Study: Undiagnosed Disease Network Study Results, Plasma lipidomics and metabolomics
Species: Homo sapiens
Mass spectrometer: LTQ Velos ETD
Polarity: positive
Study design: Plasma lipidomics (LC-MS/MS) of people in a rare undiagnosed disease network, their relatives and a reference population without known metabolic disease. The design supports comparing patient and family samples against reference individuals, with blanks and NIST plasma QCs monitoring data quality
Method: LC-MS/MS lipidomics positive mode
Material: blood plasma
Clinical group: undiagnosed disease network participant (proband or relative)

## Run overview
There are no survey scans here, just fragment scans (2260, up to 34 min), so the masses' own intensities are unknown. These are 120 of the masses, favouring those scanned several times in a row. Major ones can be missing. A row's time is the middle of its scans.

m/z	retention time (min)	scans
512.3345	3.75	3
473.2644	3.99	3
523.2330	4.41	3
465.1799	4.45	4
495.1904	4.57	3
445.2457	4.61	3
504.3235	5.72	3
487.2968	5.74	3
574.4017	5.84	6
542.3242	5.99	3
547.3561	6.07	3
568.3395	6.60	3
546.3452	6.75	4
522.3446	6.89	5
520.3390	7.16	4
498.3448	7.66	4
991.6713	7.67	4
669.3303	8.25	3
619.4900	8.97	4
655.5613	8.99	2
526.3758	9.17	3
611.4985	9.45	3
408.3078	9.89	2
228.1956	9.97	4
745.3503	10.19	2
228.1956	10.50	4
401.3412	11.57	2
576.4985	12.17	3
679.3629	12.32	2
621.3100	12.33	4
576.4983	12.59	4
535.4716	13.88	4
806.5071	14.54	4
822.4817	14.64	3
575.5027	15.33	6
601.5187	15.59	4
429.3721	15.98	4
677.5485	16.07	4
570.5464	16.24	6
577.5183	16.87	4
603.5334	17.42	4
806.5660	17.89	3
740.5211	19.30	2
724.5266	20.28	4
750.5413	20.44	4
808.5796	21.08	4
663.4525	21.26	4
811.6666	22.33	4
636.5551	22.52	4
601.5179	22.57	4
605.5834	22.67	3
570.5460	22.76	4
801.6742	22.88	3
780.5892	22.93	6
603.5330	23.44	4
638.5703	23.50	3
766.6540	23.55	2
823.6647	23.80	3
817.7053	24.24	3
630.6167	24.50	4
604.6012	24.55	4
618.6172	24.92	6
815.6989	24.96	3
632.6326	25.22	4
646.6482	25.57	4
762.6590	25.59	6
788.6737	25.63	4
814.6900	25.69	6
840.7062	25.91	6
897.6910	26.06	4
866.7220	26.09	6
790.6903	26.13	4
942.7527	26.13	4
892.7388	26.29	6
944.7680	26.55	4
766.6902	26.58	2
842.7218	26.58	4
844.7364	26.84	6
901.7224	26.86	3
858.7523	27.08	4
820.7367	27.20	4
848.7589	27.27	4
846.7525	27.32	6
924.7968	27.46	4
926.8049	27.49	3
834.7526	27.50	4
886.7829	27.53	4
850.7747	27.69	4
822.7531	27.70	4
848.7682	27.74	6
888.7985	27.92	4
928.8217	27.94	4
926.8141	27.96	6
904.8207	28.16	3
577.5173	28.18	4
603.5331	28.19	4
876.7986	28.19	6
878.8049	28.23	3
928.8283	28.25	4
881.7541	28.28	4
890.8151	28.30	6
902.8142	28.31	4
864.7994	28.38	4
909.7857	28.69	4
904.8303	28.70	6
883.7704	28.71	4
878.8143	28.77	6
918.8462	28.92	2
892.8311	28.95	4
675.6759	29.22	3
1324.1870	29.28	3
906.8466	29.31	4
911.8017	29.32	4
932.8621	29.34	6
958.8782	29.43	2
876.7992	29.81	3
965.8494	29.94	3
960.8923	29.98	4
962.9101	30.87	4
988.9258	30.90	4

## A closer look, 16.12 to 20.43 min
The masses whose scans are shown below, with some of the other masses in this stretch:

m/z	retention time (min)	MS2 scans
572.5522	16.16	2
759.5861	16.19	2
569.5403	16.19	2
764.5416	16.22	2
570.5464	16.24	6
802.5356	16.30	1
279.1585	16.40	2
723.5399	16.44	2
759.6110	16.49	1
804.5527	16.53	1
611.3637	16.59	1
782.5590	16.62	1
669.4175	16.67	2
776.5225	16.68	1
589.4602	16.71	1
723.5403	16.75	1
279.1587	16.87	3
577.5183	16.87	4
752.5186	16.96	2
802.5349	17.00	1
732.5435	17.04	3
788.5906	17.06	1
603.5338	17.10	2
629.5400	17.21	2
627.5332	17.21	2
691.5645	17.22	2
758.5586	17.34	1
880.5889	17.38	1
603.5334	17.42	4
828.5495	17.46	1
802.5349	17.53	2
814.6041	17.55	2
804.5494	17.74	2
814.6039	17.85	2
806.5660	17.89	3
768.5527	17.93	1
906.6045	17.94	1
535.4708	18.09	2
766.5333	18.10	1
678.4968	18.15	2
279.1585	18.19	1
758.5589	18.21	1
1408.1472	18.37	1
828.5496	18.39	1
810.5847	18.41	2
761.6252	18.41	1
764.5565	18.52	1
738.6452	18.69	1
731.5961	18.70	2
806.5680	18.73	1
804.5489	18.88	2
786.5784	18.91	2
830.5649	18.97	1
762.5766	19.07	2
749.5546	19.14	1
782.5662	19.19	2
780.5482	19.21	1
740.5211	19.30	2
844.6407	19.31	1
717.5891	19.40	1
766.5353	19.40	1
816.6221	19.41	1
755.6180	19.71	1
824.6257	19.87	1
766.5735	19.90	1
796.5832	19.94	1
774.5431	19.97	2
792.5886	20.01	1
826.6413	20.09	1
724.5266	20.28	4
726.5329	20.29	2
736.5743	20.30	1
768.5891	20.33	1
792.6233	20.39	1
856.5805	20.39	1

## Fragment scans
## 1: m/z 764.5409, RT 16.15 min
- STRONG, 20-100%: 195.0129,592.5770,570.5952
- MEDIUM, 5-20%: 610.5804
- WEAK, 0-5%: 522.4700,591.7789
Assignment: Ion formula probably C40H79NO10P+. A better scan would help confirm this.

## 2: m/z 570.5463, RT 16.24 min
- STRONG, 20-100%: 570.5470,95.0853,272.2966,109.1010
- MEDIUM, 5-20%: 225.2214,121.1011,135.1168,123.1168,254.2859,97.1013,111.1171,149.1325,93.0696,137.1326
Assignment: Fragments with one fitting formula: 149.1325 C11H17+, 137.1326 C10H17+, 135.1168 C10H15+, 123.1168 C9H15+, 121.1011 C9H13+, 111.1171 C8H15+, 109.1010 C8H13+, 97.1013 C7H13+, 95.0853 C7H11+, 93.0696 C7H9+.

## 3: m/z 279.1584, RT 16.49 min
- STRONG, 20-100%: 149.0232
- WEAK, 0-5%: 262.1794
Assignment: C16H23O4+; most likely C16H22O4 as [M+H]+. No structure assigned. Likely class: Benzene and substituted derivatives.
Candidates for C16H22O4 [M+H]+, with the chance of each:
- Diisobutyl phthalate, CC(C)COC(=O)c1ccccc1C(=O)OCC(C)C, p=0.29
- Dibutyl phthalate, CCCCOC(=O)c1ccccc1C(=O)OCCCC, p=0.08
- Octyl hydrogen phthalate, CCCCCCCCOC(=O)c1ccccc1C(=O)O, p=0.07
- none of these, p=0.56
Annotated peaks:
- 149.0232 C8H5O3+

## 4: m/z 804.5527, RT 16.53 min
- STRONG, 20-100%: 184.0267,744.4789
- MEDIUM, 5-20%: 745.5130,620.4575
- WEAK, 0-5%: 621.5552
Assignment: Ion formula probably C46H79NO8P+. A better scan would help confirm this.

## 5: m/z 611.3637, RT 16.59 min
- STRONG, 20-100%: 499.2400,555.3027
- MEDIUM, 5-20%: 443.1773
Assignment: Ion formula probably C40H52O3P+. Likely class: Benzene and substituted derivatives.
Candidates for C40H51O3P [M+H]+, with the chance of each:
- CC(C)(C)c1ccc(OP(Oc2ccc(-c3ccccc3)cc2)Oc2ccc(C(C)(C)C)cc2C(C)(C)C)c(C(C)(C)C)c1 (in silico), p=0.10
- none of these, p=0.90
Annotated peaks:
- 443.1773 C28H28O3P+
- 499.2400 C32H36O3P+
- 555.3027 C36H44O3P+ (C4H8 lost)

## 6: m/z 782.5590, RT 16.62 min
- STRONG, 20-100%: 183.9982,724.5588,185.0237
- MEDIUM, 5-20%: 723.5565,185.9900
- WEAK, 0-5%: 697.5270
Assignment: Ion formula probably C44H79NO8P+. What was isolated is the M+2 isotope of that ion.

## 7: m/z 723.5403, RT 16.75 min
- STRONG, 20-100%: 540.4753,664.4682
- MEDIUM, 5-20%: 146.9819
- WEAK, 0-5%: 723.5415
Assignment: A weak lead: SM 34:2;O2, C39H77N2O6P, [M+Na]+.
Annotated peaks:
- 146.9819 C2H5NaO4P+
- 664.4682 C36H68NNaO6P+ (C3H9N lost)
- 723.5415 precursor

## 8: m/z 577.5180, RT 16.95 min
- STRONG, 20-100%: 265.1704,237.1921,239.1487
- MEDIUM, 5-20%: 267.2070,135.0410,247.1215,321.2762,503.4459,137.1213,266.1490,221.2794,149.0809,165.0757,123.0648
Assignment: Ion formula probably C37H69O4+. A better scan would help confirm this.

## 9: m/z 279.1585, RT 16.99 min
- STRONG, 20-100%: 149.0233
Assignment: Tentatively Dibutyl phthalate, CCCCOC(=O)c1ccccc1C(=O)OCCCC or a related isomer (C16H22O4, [M+H]+). Likely class: Benzene and substituted derivatives.
Annotated peaks:
- 149.0233 C8H5O3+

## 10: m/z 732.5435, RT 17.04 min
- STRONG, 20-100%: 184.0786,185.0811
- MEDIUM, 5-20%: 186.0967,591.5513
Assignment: Ion formula probably C40H77NO8P+. What was isolated is the M+2 isotope of that ion.

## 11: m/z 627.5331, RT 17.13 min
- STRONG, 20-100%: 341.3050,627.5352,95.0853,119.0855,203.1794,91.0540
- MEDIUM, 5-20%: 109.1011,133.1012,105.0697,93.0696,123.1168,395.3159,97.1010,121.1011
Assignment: Ion formula probably C41H71O4+.
Annotated peaks:
- 91.0540 C7H7+
- 93.0696 C7H9+
- 95.0853 C7H11+
- 97.1010 C7H13+
- 105.0697 C8H9+
- 109.1011 C8H13+
- 119.0855 C9H11+
- 121.1011 C9H13+
- 123.1168 C9H15+
- 133.1012 C10H13+
- 203.1794 C15H23+
- 341.3050 C21H41O3+
- 395.3159 C24H43O4+
- 627.5352 precursor

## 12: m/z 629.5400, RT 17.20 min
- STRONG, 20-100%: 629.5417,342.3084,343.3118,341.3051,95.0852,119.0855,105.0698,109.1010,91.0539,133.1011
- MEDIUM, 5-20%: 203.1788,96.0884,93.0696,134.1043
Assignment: Ion formula probably C41H71O4+. Likely class: Glycerolipids. What was isolated is the M+2 isotope of that ion.

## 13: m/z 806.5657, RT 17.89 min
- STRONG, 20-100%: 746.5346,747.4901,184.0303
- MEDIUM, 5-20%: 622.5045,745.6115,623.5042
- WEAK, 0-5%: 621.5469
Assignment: Ion formula probably C46H81NO8P+. A better scan would help confirm this. Some main peaks are unassigned, so the spectrum may be mixed.

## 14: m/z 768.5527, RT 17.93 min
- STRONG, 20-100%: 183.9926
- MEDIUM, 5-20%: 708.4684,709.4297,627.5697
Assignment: Ion formula probably C43H79NO8P+. A better scan would help confirm this.
Annotated peaks:
- 183.9926 C7H5O4P+•
- 627.5697 C42H75O3+

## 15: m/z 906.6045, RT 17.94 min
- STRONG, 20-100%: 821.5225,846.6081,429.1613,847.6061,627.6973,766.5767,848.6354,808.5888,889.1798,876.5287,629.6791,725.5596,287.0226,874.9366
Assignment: Ion formula probably C47H89NO13P+. This ion alone may not settle the call.

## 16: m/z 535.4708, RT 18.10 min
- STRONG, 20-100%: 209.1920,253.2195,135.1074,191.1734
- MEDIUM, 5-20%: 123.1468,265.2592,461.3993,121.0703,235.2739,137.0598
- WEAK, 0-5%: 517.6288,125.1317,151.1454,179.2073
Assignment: The ion is C34H63O4+. A better scan would help confirm this.

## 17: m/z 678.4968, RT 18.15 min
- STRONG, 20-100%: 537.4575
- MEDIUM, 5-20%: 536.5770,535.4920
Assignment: Likely inorganic or metal-containing ion. A better scan would help confirm this.

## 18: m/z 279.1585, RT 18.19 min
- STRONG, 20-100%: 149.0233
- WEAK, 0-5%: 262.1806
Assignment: C16H23O4+; most likely C16H22O4 as [M+H]+. No structure assigned. Likely class: Benzene and substituted derivatives.
Candidates for C16H22O4 [M+H]+, with the chance of each:
- Diisobutyl phthalate, CC(C)COC(=O)c1ccccc1C(=O)OCC(C)C, p=0.22
- Dibutyl phthalate, CCCCOC(=O)c1ccccc1C(=O)OCCCC, p=0.06
- Octyl hydrogen phthalate, CCCCCCCCOC(=O)c1ccccc1C(=O)O, p=0.05
- none of these, p=0.67
Annotated peaks:
- 149.0233 C8H5O3+

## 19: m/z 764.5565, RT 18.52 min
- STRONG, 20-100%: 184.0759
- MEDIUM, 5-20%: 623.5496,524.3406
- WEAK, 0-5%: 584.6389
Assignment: C44H79NO7P+; most likely C44H78NO7P as [M+H]+. No structure assigned.
Annotated peaks:
- 184.0759 C12H10NO+
- 623.5496 C39H76O3P+

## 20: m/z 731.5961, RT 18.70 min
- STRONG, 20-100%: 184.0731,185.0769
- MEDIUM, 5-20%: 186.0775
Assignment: A weak lead: SM 36:2;O2, C41H81N2O6P, [M+H]+. What was isolated is the M+2 isotope of that ion.

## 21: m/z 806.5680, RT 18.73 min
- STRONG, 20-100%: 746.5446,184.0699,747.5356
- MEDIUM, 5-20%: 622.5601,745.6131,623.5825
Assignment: C46H81NO8P+; most likely C46H80NO8P as [M+H]+. No structure assigned.
Annotated peaks:
- 746.5446 C44H77NO6P+ (C2H4O2 lost)

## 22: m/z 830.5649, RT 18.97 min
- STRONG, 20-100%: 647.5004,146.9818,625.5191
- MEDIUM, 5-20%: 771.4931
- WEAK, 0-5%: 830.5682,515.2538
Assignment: C46H82NNaO8P+; most likely C46H82NO8P as [M+Na]+. No structure assigned. Likely class: Glycerophospholipids.
Annotated peaks:
- 146.9818 C2H5NaO4P+
- 771.4931 C43H73NaO8P+ (C3H9N lost)
- 830.5682 precursor

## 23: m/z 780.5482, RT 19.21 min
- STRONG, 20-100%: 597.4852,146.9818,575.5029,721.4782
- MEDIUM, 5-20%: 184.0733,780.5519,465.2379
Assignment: C42H80NNaO8P+; most likely C42H80NO8P as [M+Na]+. No structure assigned. Likely class: Glycerophospholipids.
Annotated peaks:
- 146.9818 C2H5NaO4P+
- 465.2379 C23H39NaO6P+
- 721.4782 C39H71NaO8P+ (C3H9N lost)
- 780.5519 precursor

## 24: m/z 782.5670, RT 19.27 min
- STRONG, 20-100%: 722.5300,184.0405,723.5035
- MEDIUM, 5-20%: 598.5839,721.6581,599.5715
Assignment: Ion formula probably C44H81NO8P+. A better scan would help confirm this.

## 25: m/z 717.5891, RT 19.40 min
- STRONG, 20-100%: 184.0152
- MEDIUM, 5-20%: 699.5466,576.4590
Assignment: Probably SM 35:1;O2, C40H81N2O6P, as [M+H]+. A better scan would help confirm this.
Annotated peaks:
- 184.0152 C7H7NO3P+

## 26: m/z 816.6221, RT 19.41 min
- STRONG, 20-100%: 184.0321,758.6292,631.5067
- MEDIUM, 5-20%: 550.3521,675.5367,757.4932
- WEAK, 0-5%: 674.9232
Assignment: Ion formula probably C44H87N3O8P+. This ion alone may not settle the call.
Annotated peaks:
- 550.3521 C27H53NO8P+
- 631.5067 C36H72O6P+

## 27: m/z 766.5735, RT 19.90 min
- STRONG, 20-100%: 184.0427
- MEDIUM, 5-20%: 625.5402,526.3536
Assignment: Ion formula probably C44H81NO7P+.

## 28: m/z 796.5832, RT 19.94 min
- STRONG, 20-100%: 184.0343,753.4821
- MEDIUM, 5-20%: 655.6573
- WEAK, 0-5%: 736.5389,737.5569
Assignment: Ion formula probably C45H83NO8P+.

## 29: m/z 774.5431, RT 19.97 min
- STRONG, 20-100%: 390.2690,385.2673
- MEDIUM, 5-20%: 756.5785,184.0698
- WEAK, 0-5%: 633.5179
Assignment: Ion formula probably C45H77NO7P+. Likely class: Glycerophospholipids.

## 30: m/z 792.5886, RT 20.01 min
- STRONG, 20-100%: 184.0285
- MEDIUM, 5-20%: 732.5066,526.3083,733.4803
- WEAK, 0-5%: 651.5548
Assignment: Ion formula probably C46H83NO7P+.
Annotated peaks:
- 184.0285 C8H9O3P+•
- 732.5066 C43H73O7P+•

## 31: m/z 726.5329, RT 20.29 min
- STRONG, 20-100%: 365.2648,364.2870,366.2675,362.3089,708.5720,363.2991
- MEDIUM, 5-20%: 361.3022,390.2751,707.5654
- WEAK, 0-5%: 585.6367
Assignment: The ion is C41H75NO7P+. What was isolated is the M+2 isotope of that ion.

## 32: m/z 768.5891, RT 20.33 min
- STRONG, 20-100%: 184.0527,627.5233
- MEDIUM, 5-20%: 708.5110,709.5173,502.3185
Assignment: Ion formula probably C44H83NO7P+. Likely class: Glycerophospholipids. A better scan would help confirm this.
Annotated peaks:
- 708.5110 C41H73O7P+•
- 709.5173 C41H74O7P+ (C3H9N lost)

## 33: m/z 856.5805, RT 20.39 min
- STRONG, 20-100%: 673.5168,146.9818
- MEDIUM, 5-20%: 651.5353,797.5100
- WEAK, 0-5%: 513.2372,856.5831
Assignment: A weak lead: PC 40:6, C48H84NO8P, [M+Na]+.
Annotated peaks:
- 146.9818 C2H5NaO4P+
- 513.2372 C27H39NaO6P+
- 651.5353 C43H71O4+
- 797.5100 C45H75NaO8P+ (C3H9N lost)
- 856.5831 precursor

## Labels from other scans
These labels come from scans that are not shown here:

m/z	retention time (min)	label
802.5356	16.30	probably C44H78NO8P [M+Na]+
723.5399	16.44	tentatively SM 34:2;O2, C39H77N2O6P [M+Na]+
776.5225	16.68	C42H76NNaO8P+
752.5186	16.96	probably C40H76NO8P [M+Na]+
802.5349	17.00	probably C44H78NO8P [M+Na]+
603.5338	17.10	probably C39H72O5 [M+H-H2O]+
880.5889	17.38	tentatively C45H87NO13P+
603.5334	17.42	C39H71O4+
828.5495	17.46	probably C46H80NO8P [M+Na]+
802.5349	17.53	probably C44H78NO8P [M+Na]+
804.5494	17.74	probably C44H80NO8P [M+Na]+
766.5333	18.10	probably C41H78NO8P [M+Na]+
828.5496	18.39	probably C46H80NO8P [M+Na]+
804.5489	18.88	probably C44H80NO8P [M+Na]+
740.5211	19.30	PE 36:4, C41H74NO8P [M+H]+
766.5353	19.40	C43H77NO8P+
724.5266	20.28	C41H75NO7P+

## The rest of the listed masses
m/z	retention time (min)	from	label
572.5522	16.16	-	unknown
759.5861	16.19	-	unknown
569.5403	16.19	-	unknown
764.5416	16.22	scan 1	tentatively C40H79NO10P+
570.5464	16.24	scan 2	unknown
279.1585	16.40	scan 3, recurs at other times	probably C16H22O4 [M+H]+ (perhaps background, or a peak's tail)
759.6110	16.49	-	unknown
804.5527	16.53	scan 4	tentatively C46H79NO8P+
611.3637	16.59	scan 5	tentatively C40H52O3P+
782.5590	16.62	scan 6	perhaps an isotope peak of C44H79NO8P+
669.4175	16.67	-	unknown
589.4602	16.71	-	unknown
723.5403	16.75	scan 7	tentatively SM 34:2;O2, C39H77N2O6P [M+Na]+
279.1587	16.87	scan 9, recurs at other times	tentatively Dibutyl phthalate or an isomer, C16H22O4 [M+H]+, usually a lab contaminant (perhaps background, or a peak's tail)
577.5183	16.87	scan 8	tentatively C37H69O4+
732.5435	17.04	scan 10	perhaps an isotope peak of C40H77NO8P+
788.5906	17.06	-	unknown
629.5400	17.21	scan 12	perhaps an isotope peak of C41H71O4+
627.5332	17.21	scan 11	tentatively C41H71O4+
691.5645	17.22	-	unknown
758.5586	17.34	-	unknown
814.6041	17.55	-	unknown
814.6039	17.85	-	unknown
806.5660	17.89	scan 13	tentatively C46H81NO8P+ (the spectrum may be mixed)
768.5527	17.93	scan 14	tentatively C43H79NO8P+
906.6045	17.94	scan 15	tentatively C47H89NO13P+
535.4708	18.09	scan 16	probably C34H63O4+
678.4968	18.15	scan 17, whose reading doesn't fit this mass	unknown
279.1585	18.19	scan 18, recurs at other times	probably C16H22O4 [M+H]+ (perhaps background, or a peak's tail)
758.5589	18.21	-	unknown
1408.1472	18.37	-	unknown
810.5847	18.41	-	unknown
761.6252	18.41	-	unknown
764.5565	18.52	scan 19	probably C44H78NO7P [M+H]+
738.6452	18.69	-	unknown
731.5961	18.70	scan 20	perhaps an isotope peak of C41H82N2O6P+
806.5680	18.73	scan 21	probably C46H80NO8P [M+H]+
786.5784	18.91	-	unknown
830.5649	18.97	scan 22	probably C46H82NO8P [M+Na]+
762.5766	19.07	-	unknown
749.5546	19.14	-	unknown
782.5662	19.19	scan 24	tentatively C44H81NO8P+
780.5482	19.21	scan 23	probably C42H80NO8P [M+Na]+
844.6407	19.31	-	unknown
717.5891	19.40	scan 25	likely SM 35:1;O2, C40H81N2O6P [M+H]+
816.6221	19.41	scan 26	tentatively C44H87N3O8P+
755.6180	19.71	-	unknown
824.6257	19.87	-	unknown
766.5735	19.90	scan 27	tentatively C44H81NO7P+
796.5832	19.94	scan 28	tentatively C45H83NO8P+
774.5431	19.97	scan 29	tentatively C45H77NO7P+
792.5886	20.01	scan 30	tentatively C46H83NO7P+
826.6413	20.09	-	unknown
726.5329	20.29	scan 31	perhaps an isotope peak of C41H75NO7P+
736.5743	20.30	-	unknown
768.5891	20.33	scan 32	tentatively C44H83NO7P+
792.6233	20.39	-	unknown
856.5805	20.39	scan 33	tentatively PC 40:6, C48H84NO8P [M+Na]+